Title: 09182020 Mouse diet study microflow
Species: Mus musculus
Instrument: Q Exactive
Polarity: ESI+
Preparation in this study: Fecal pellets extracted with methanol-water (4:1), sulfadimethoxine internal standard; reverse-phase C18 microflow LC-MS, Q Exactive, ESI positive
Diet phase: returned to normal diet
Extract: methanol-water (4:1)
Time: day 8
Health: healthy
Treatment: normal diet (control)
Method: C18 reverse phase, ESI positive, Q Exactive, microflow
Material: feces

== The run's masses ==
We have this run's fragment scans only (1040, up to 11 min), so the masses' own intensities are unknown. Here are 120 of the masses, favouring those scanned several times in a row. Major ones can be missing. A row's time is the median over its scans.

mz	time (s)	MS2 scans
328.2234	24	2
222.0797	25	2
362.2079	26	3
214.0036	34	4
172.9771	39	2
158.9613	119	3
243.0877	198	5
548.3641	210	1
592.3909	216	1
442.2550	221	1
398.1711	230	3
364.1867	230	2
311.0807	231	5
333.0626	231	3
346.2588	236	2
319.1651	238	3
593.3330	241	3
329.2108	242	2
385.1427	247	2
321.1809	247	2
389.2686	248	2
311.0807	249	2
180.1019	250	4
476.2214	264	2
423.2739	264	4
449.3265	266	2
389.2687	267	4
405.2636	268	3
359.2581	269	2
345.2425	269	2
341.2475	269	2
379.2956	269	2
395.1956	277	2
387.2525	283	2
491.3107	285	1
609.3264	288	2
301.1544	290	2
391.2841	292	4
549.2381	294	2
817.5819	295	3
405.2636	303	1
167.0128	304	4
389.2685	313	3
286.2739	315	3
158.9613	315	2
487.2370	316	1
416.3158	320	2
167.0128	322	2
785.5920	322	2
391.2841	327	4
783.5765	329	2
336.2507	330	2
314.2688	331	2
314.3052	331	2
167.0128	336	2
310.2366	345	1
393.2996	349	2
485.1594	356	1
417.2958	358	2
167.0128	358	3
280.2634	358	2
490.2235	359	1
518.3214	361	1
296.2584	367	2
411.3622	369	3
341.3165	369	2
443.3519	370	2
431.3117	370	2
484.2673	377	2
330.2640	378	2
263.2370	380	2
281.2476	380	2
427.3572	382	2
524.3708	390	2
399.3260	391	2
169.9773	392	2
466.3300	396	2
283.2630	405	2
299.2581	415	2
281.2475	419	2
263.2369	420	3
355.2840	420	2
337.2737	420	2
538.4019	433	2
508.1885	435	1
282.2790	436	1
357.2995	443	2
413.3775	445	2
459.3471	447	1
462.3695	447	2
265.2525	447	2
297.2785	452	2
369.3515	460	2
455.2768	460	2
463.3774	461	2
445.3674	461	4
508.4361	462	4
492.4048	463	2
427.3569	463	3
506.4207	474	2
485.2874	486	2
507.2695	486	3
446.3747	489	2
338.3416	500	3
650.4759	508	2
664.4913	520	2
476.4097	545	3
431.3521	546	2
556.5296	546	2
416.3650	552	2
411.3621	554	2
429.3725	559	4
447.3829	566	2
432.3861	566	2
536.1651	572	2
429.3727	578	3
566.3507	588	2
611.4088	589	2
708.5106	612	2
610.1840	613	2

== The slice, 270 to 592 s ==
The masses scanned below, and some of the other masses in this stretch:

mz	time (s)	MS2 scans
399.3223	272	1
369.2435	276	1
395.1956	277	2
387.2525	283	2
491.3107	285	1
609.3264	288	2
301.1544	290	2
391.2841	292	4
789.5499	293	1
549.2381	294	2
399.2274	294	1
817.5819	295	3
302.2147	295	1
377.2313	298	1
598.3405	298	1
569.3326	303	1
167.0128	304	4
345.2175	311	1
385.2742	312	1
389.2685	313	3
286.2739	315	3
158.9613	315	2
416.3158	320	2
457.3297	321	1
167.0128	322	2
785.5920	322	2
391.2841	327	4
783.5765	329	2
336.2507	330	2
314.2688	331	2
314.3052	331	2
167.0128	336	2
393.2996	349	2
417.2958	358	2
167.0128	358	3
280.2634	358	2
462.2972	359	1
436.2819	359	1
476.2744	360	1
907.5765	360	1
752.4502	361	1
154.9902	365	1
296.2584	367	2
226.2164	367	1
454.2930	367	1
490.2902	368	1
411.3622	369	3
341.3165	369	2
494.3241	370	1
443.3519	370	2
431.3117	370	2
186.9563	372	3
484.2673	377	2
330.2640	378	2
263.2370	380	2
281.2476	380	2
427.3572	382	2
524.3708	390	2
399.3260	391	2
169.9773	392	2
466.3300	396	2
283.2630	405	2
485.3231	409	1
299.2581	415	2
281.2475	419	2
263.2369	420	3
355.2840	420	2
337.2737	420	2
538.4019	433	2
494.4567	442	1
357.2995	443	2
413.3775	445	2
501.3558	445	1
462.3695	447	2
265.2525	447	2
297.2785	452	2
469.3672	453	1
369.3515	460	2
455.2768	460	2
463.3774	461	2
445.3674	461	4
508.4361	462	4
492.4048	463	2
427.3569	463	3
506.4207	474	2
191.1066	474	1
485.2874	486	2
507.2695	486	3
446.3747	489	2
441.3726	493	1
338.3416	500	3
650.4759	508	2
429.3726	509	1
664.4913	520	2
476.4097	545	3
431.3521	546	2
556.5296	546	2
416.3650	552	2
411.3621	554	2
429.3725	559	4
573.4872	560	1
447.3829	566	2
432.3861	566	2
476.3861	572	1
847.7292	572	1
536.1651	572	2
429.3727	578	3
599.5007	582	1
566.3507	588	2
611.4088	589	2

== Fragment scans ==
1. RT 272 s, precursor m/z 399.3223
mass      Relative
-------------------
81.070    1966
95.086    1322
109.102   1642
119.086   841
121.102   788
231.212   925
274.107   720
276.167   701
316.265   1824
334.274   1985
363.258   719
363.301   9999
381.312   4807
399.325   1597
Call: Ion C22H43N2O4+, likely [M+H]+ of C22H42N2O4; structure open. (p = 0.76)

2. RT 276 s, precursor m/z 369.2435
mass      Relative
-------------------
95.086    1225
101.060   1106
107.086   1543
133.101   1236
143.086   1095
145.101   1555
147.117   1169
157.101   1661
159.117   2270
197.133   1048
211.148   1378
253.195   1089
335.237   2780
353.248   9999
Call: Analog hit: 3-alpha-7-beta-12-keto | CC(CCC(=O)O)C1CCC2C3C(O)CC4CC(O)CCC4(C)C3CC(=O)C12C | [M+H-2H2O]+ | delta -2.0157 | -H2. That gives C24H33O3+. The link is tentative.

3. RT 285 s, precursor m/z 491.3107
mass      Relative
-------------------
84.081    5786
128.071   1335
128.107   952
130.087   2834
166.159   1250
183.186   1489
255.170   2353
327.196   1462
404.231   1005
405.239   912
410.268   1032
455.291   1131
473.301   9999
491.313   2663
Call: Best ion formula, uncertain: C27H43N2O6+. (p = 0.77)

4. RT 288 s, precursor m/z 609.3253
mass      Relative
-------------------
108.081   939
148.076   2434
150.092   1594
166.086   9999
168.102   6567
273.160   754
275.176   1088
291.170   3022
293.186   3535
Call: Composition C33H45N4O7+; not identified further. (p = 0.96) Class: Tetrapyrroles and derivatives.

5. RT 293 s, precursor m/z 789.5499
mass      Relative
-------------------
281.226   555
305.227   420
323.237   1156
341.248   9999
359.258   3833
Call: Composition C46H77O10+; not identified further. (p = 0.96)

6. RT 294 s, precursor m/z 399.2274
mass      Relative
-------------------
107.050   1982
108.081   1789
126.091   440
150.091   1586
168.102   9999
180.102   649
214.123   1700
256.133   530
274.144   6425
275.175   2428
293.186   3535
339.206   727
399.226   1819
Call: Ion C23H31N2O4+, likely [M+H]+ of C23H30N2O4; structure open. (p = 0.82)

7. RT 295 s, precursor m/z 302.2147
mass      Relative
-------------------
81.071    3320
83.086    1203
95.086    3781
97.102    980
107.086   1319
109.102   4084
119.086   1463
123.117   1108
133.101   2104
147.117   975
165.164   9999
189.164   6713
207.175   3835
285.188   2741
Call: Best ion formula, uncertain: C16H32NO2S+. (p = 0.81)

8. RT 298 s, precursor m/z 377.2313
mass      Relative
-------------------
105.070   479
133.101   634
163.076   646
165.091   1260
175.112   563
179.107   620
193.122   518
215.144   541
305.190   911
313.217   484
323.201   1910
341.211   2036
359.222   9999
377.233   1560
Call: Best ion formula, uncertain: C22H33O5+. (p = 0.75)

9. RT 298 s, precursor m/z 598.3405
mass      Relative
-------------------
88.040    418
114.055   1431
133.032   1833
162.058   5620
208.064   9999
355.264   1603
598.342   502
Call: Ion C31H52NO8S+, likely [M+H]+ of C31H51NO8S; structure open. (p = 0.99). Class: Steroids and steroid derivatives.
Possible structures for C31H51NO8S [M+H]+ (probability): CSCCC(NCC(=O)OC1CCC2(C)C(C1)CC(O)C1C2CC(O)C2(C)C(C(C)CCC(=O)O)CCC12)C(=O)O (in silico), p=0.17; not listed, p=0.83

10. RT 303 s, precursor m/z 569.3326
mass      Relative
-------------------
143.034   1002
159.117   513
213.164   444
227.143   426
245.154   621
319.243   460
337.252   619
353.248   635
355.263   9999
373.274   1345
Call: Ion C30H49O10+, likely [M+H]+ of C30H48O10; structure open. (p = 0.90) Class: Steroids and steroid derivatives.

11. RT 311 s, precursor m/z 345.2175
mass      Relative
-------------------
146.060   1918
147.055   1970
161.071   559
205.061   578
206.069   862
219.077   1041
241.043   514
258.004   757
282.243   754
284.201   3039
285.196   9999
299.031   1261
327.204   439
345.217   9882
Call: Ion C20H29N2O3+, likely [M+H]+ of C20H28N2O3; structure open. (p = 0.83)

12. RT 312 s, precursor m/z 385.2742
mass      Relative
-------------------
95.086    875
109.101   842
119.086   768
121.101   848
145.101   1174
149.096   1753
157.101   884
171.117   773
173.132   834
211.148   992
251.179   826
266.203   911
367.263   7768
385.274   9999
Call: Level 3: related to the [M+H-2H2O]+ ion of Muricholic acid, CC(CCC(=O)O)C1CCC2C3C(O)C(O)C4CC(O)CCC4(C)C3CCC12C, with +C (+12.0000 Da). Ion formula C25H37O3+. The formula is firmer than the structure.

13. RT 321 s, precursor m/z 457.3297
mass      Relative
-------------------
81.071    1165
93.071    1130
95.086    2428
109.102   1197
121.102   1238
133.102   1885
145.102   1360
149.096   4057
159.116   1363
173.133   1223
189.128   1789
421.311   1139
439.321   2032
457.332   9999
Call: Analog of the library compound (CC(=CCCC(C)C1CCC2(C)C3=CCC4C(C)(C)C(=O)CCC4(C)C3CCC12C)C(=O)O); mass difference +1.9793, +O -CH2. Ion C29H45O4+, neutral C29H44O4. The scaffold is a hypothesis.

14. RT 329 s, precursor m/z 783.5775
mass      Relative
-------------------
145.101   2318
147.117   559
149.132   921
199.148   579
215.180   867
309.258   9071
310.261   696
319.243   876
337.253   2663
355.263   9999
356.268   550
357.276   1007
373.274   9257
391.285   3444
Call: Best ion formula, uncertain: C48H79O8+. This spectrum alone may not be enough to confirm it. (p = 0.64).
Possible structures for C48H78O8 [M+H]+ (probability): CC(CCC(=O)O)C1CCC2C3C(O)CC4CC(OC(=O)CCC(C)C5CCC6C7C(O)CC8CC(O)CCC8(C)C7CC(O)C56C)CCC4(C)C3CCC12C, p=0.20; CC(CCC(=O)OC1CCC2(C)C(C1)CC(O)C1C2CC(O)C2(C)C(C(C)CCC(=O)O)CCC12)C1CCC2C3CCC4CC(O)CCC4(C)C3CC(O)C12C, p=0.05; CC(CCC(=O)OC1CCC2(C)C(C1)CC(O)C1C2CC(O)C2(C)C(C(C)CCC(=O)O)CCC12)C1CCC2C3C(O)CC4CC(O)CCC4(C)C3CCC12C, p=0.04; not listed, p=0.71

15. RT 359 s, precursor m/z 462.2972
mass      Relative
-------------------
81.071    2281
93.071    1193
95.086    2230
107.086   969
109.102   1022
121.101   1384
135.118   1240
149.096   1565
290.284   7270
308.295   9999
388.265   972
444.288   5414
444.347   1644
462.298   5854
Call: Probably LPE O-18:3, C23H44NO6P, as [M+H]+. (p = 0.80)

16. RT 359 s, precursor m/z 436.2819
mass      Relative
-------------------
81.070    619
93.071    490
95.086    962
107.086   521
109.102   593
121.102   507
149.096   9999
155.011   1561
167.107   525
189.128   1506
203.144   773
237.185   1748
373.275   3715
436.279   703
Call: Best ion formula, uncertain: C21H43NO6P+. This ion alone may not settle the call. (p = 0.61)

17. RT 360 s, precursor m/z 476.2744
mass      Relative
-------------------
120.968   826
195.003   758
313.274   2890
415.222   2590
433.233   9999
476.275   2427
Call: Lipid LPE 16:0 (C21H44NO7P, [M+Na]+), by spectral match. The spectrum gives chain length, not branching or attachment site.

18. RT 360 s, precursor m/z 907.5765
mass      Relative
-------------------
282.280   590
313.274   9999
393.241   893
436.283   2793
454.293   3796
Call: Appears at about the same time as scan 17, and the two masses fit one molecule, C21H44NO7P, as [M+Na]+ there and [2M+H]+ here. That would make the ion C42H89N2O14P2+.

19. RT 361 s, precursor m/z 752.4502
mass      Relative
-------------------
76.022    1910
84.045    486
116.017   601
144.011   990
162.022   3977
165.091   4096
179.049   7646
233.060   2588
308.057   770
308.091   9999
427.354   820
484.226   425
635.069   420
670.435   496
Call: Ion C39H66N3O9S+, likely [M+H]+ of C39H65N3O9S; structure open. (p = 0.84)

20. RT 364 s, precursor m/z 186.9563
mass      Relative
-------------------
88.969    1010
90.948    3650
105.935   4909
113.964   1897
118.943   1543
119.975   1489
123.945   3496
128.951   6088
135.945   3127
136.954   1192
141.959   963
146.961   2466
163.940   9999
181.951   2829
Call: Reads as inorganic or metal-containing ion. (p = 0.80)

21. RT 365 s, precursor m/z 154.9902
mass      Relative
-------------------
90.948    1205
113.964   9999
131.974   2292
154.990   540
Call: Reads as inorganic or metal-containing ion. (p = 0.80)

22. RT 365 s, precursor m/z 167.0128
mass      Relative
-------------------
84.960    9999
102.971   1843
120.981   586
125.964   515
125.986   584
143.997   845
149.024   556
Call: Reads as inorganic or metal-containing ion. (p = 0.80)

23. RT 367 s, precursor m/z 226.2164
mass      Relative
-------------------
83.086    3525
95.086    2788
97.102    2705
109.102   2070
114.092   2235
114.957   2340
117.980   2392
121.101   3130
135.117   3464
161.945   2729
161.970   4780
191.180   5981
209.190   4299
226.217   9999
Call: Tentatively the lipid FA 14:1 amide (C14H27NO, [M+H]+). (p = 0.54)

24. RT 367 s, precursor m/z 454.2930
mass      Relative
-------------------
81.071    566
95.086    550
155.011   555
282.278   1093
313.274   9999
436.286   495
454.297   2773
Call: lysophosphatidylethanolamine; LPE 16:0; C21H44NO7P; [M+H]+. Branching and the place of the chain on the backbone are not determined.

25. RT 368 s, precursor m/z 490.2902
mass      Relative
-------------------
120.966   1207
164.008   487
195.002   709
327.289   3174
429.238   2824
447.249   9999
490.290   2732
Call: Tentatively the lipid LPE 17:0 (C22H46NO7P, [M+Na]+). (p = 0.97)

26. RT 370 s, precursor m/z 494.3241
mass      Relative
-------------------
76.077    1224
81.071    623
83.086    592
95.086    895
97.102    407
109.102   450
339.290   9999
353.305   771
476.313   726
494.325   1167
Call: Ion C24H49NO7P+, likely [M+H]+ of C24H48NO7P; structure open. (p = 0.98).
Possible structures for C24H48NO7P [M+H]+ (probability): CCCCCCCCC=CCCCCCCCC(=O)OCC(O)COP(=O)(O)OCCNC (in silico), p=0.14; CCCCCCCCC=CCCCCCCCC(=O)OC(CO)COP(=O)(O)OCCNC (in silico), p=0.08; not listed, p=0.78

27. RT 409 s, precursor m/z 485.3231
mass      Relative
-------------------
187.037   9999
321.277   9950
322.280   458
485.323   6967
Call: Composition C28H46NaO5+; not identified further. This ion alone may not settle the call. (p = 0.96)

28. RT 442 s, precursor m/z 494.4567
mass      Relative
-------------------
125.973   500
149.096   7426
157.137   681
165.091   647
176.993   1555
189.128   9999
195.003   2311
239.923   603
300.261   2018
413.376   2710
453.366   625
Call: Ranked ion formulas (unconfirmed): C31H60NO3+, score 0.80. By mass alone: 149.096 C10H13O+.

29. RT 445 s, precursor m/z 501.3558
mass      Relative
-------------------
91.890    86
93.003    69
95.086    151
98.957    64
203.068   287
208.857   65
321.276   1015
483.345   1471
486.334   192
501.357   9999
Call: Ion C29H50NaO5+, likely [M+Na]+ of C29H50O5; structure open. (p = 0.85) Class: Prenol lipids.

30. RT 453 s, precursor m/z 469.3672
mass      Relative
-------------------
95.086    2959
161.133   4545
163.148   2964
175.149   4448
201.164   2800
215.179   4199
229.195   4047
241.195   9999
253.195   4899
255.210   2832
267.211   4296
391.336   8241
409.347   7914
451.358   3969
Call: Ion C31H49O3+, likely [M+H]+ of C31H48O3; structure open. (p = 0.83)

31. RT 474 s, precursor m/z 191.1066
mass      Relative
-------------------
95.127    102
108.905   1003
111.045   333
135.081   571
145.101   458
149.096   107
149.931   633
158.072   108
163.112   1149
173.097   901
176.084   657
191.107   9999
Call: Composition C12H15O2+; not identified further. (p = 1.00)

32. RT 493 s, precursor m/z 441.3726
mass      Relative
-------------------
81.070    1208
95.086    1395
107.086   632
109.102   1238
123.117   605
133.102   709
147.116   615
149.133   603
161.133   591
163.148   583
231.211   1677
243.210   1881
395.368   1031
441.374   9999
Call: Composition C30H49O2+; not identified further. (p = 1.00)

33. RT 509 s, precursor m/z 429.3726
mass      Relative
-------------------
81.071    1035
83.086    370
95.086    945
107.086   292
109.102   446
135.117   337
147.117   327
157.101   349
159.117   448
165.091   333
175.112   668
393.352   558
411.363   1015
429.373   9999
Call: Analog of 7-Oxocholesterol (CC(C)CCCC(C)C1CCC2C3C(=O)C=C4CC(O)CCC4(C)C3CCC12C); mass difference +28.0313, +C2H4. That gives C29H48O2 ([M+H]+). The formula is firmer than the structure.

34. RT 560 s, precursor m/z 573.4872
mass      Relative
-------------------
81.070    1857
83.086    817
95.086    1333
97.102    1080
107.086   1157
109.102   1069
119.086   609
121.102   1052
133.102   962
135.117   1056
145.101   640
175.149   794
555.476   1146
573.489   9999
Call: Composition C37H65O4+; not identified further. (p = 0.99)

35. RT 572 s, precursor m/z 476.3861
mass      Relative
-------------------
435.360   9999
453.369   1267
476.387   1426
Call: Ranked ion formulas (unconfirmed): C26H55NO4P+, score 0.41.

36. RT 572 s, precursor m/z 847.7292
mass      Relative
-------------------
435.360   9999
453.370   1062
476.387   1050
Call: Composition C58H96NaO2+; not identified further. (p = 0.96)

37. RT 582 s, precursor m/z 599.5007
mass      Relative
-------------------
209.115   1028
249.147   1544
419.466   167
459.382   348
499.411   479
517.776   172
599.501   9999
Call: Ranked ion formulas (unconfirmed): C37H68NaO4+, score 0.11.

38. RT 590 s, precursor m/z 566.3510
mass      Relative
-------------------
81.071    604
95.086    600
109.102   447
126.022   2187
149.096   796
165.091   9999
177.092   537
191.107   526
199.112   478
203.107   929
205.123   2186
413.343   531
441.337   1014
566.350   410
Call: Best ion formula, uncertain: C31H52NO6S+. (p = 0.80)

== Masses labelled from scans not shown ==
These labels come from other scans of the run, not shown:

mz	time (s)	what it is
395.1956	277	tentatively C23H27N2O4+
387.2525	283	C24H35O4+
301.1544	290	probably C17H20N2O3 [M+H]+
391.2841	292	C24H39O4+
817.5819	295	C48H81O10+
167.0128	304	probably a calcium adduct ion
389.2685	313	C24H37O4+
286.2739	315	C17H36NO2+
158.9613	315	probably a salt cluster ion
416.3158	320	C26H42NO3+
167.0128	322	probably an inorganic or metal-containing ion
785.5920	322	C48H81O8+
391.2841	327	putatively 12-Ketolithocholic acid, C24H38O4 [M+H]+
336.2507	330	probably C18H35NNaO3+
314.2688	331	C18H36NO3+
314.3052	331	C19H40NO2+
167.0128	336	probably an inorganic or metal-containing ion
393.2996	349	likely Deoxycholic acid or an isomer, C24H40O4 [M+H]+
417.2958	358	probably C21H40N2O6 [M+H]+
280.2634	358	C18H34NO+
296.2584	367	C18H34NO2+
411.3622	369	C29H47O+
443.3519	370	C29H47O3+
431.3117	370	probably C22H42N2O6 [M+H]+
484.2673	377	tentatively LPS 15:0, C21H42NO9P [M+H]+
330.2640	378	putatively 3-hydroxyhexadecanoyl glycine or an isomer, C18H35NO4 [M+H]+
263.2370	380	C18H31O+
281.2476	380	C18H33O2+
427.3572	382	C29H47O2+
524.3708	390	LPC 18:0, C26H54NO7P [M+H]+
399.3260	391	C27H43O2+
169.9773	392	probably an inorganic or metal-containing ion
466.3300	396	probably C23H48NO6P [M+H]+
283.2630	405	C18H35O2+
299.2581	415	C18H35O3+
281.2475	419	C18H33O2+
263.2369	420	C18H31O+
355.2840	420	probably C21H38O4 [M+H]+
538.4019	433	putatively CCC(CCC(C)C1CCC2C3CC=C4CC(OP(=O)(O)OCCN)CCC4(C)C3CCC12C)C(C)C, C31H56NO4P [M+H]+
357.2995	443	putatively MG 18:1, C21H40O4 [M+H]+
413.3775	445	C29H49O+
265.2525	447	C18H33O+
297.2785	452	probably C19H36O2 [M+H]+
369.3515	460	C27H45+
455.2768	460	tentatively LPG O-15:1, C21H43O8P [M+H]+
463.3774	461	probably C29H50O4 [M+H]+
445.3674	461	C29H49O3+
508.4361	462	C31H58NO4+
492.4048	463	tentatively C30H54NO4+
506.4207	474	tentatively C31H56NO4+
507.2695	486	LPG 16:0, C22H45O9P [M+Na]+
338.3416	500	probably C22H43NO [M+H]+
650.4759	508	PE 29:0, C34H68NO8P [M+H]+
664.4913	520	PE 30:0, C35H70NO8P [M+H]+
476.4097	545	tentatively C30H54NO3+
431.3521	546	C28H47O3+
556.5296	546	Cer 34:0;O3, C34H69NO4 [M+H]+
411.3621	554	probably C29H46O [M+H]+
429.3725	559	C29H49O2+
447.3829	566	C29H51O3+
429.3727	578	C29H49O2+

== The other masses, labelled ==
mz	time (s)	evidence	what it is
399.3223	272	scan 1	probably C22H42N2O4 [M+H]+
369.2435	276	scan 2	C24H33O3+
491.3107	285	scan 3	tentatively C27H43N2O6+
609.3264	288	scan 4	C33H45N4O7+
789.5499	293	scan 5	C46H77O10+
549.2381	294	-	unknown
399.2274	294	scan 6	probably C23H30N2O4 [M+H]+
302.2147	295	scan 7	tentatively C16H32NO2S+
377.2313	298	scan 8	tentatively C22H33O5+
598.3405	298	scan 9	probably C31H51NO8S [M+H]+
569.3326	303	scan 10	probably C30H48O10 [M+H]+
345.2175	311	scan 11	probably C20H28N2O3 [M+H]+
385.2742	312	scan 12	C25H37O3+
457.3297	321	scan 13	C29H45O4+
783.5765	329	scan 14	tentatively C48H79O8+
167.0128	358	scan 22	probably an inorganic or metal-containing ion
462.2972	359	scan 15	likely LPE O-18:3, C23H44NO6P [M+H]+
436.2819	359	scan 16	tentatively C21H43NO6P+
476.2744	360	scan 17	putatively LPE 16:0, C21H44NO7P [M+Na]+
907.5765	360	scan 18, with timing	probably [2M+H]+ of the molecule that gives 476.2744 (putatively LPE 16:0)
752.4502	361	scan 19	probably C39H65N3O9S [M+H]+
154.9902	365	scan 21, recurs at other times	probably an inorganic or metal-containing ion (perhaps background, or a peak's tail)
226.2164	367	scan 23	tentatively FA 14:1 amide, C14H27NO [M+H]+
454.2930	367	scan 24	LPE 16:0, C21H44NO7P [M+H]+
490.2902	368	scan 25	tentatively LPE 17:0, C22H46NO7P [M+Na]+
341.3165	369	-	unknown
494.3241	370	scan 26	probably C24H48NO7P [M+H]+
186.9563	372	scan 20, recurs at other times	probably an inorganic or metal-containing ion (perhaps background, or a peak's tail)
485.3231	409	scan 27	probably C28H46NaO5+
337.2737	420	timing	probably [M+H-H2O]+ of the molecule that gives 355.2840 (C21H38O4)
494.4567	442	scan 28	unknown
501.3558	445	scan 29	probably C29H50O5 [M+Na]+
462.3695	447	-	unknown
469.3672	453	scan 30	probably C31H48O3 [M+H]+
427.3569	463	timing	probably [M+H-2H2O]+ of the molecule that gives 463.3774 (C29H50O4)
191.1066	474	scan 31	C12H15O2+
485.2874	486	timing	probably [M+H]+ of the molecule that gives 507.2695 (LPG 16:0)
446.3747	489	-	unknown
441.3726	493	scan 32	C30H49O2+
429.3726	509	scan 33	probably C29H48O2 [M+H]+
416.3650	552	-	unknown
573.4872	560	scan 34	C37H65O4+
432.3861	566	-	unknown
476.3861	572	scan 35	unknown
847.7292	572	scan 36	C58H96NaO2+
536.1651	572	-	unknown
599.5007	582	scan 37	unknown
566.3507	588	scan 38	tentatively C31H52NO6S+
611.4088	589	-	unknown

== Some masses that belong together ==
- At 360 s, 2 masses probably come from one molecule, putatively LPE 16:0 (C21H44NO7P): 476.2744 [M+Na]+ and 907.5765 [2M+H]+.
- At 420 s, 2 masses probably come from one molecule, C21H38O4: 355.2840 [M+H]+ and 337.2737 [M+H-H2O]+.
- At 461 s, 2 masses probably come from one molecule, C29H50O4: 463.3774 [M+H]+ and 427.3569 [M+H-2H2O]+.
- At 486 s, 2 masses probably come from one molecule, LPG 16:0 (C22H45O9P): 507.2695 [M+Na]+ and 485.2874 [M+H]+.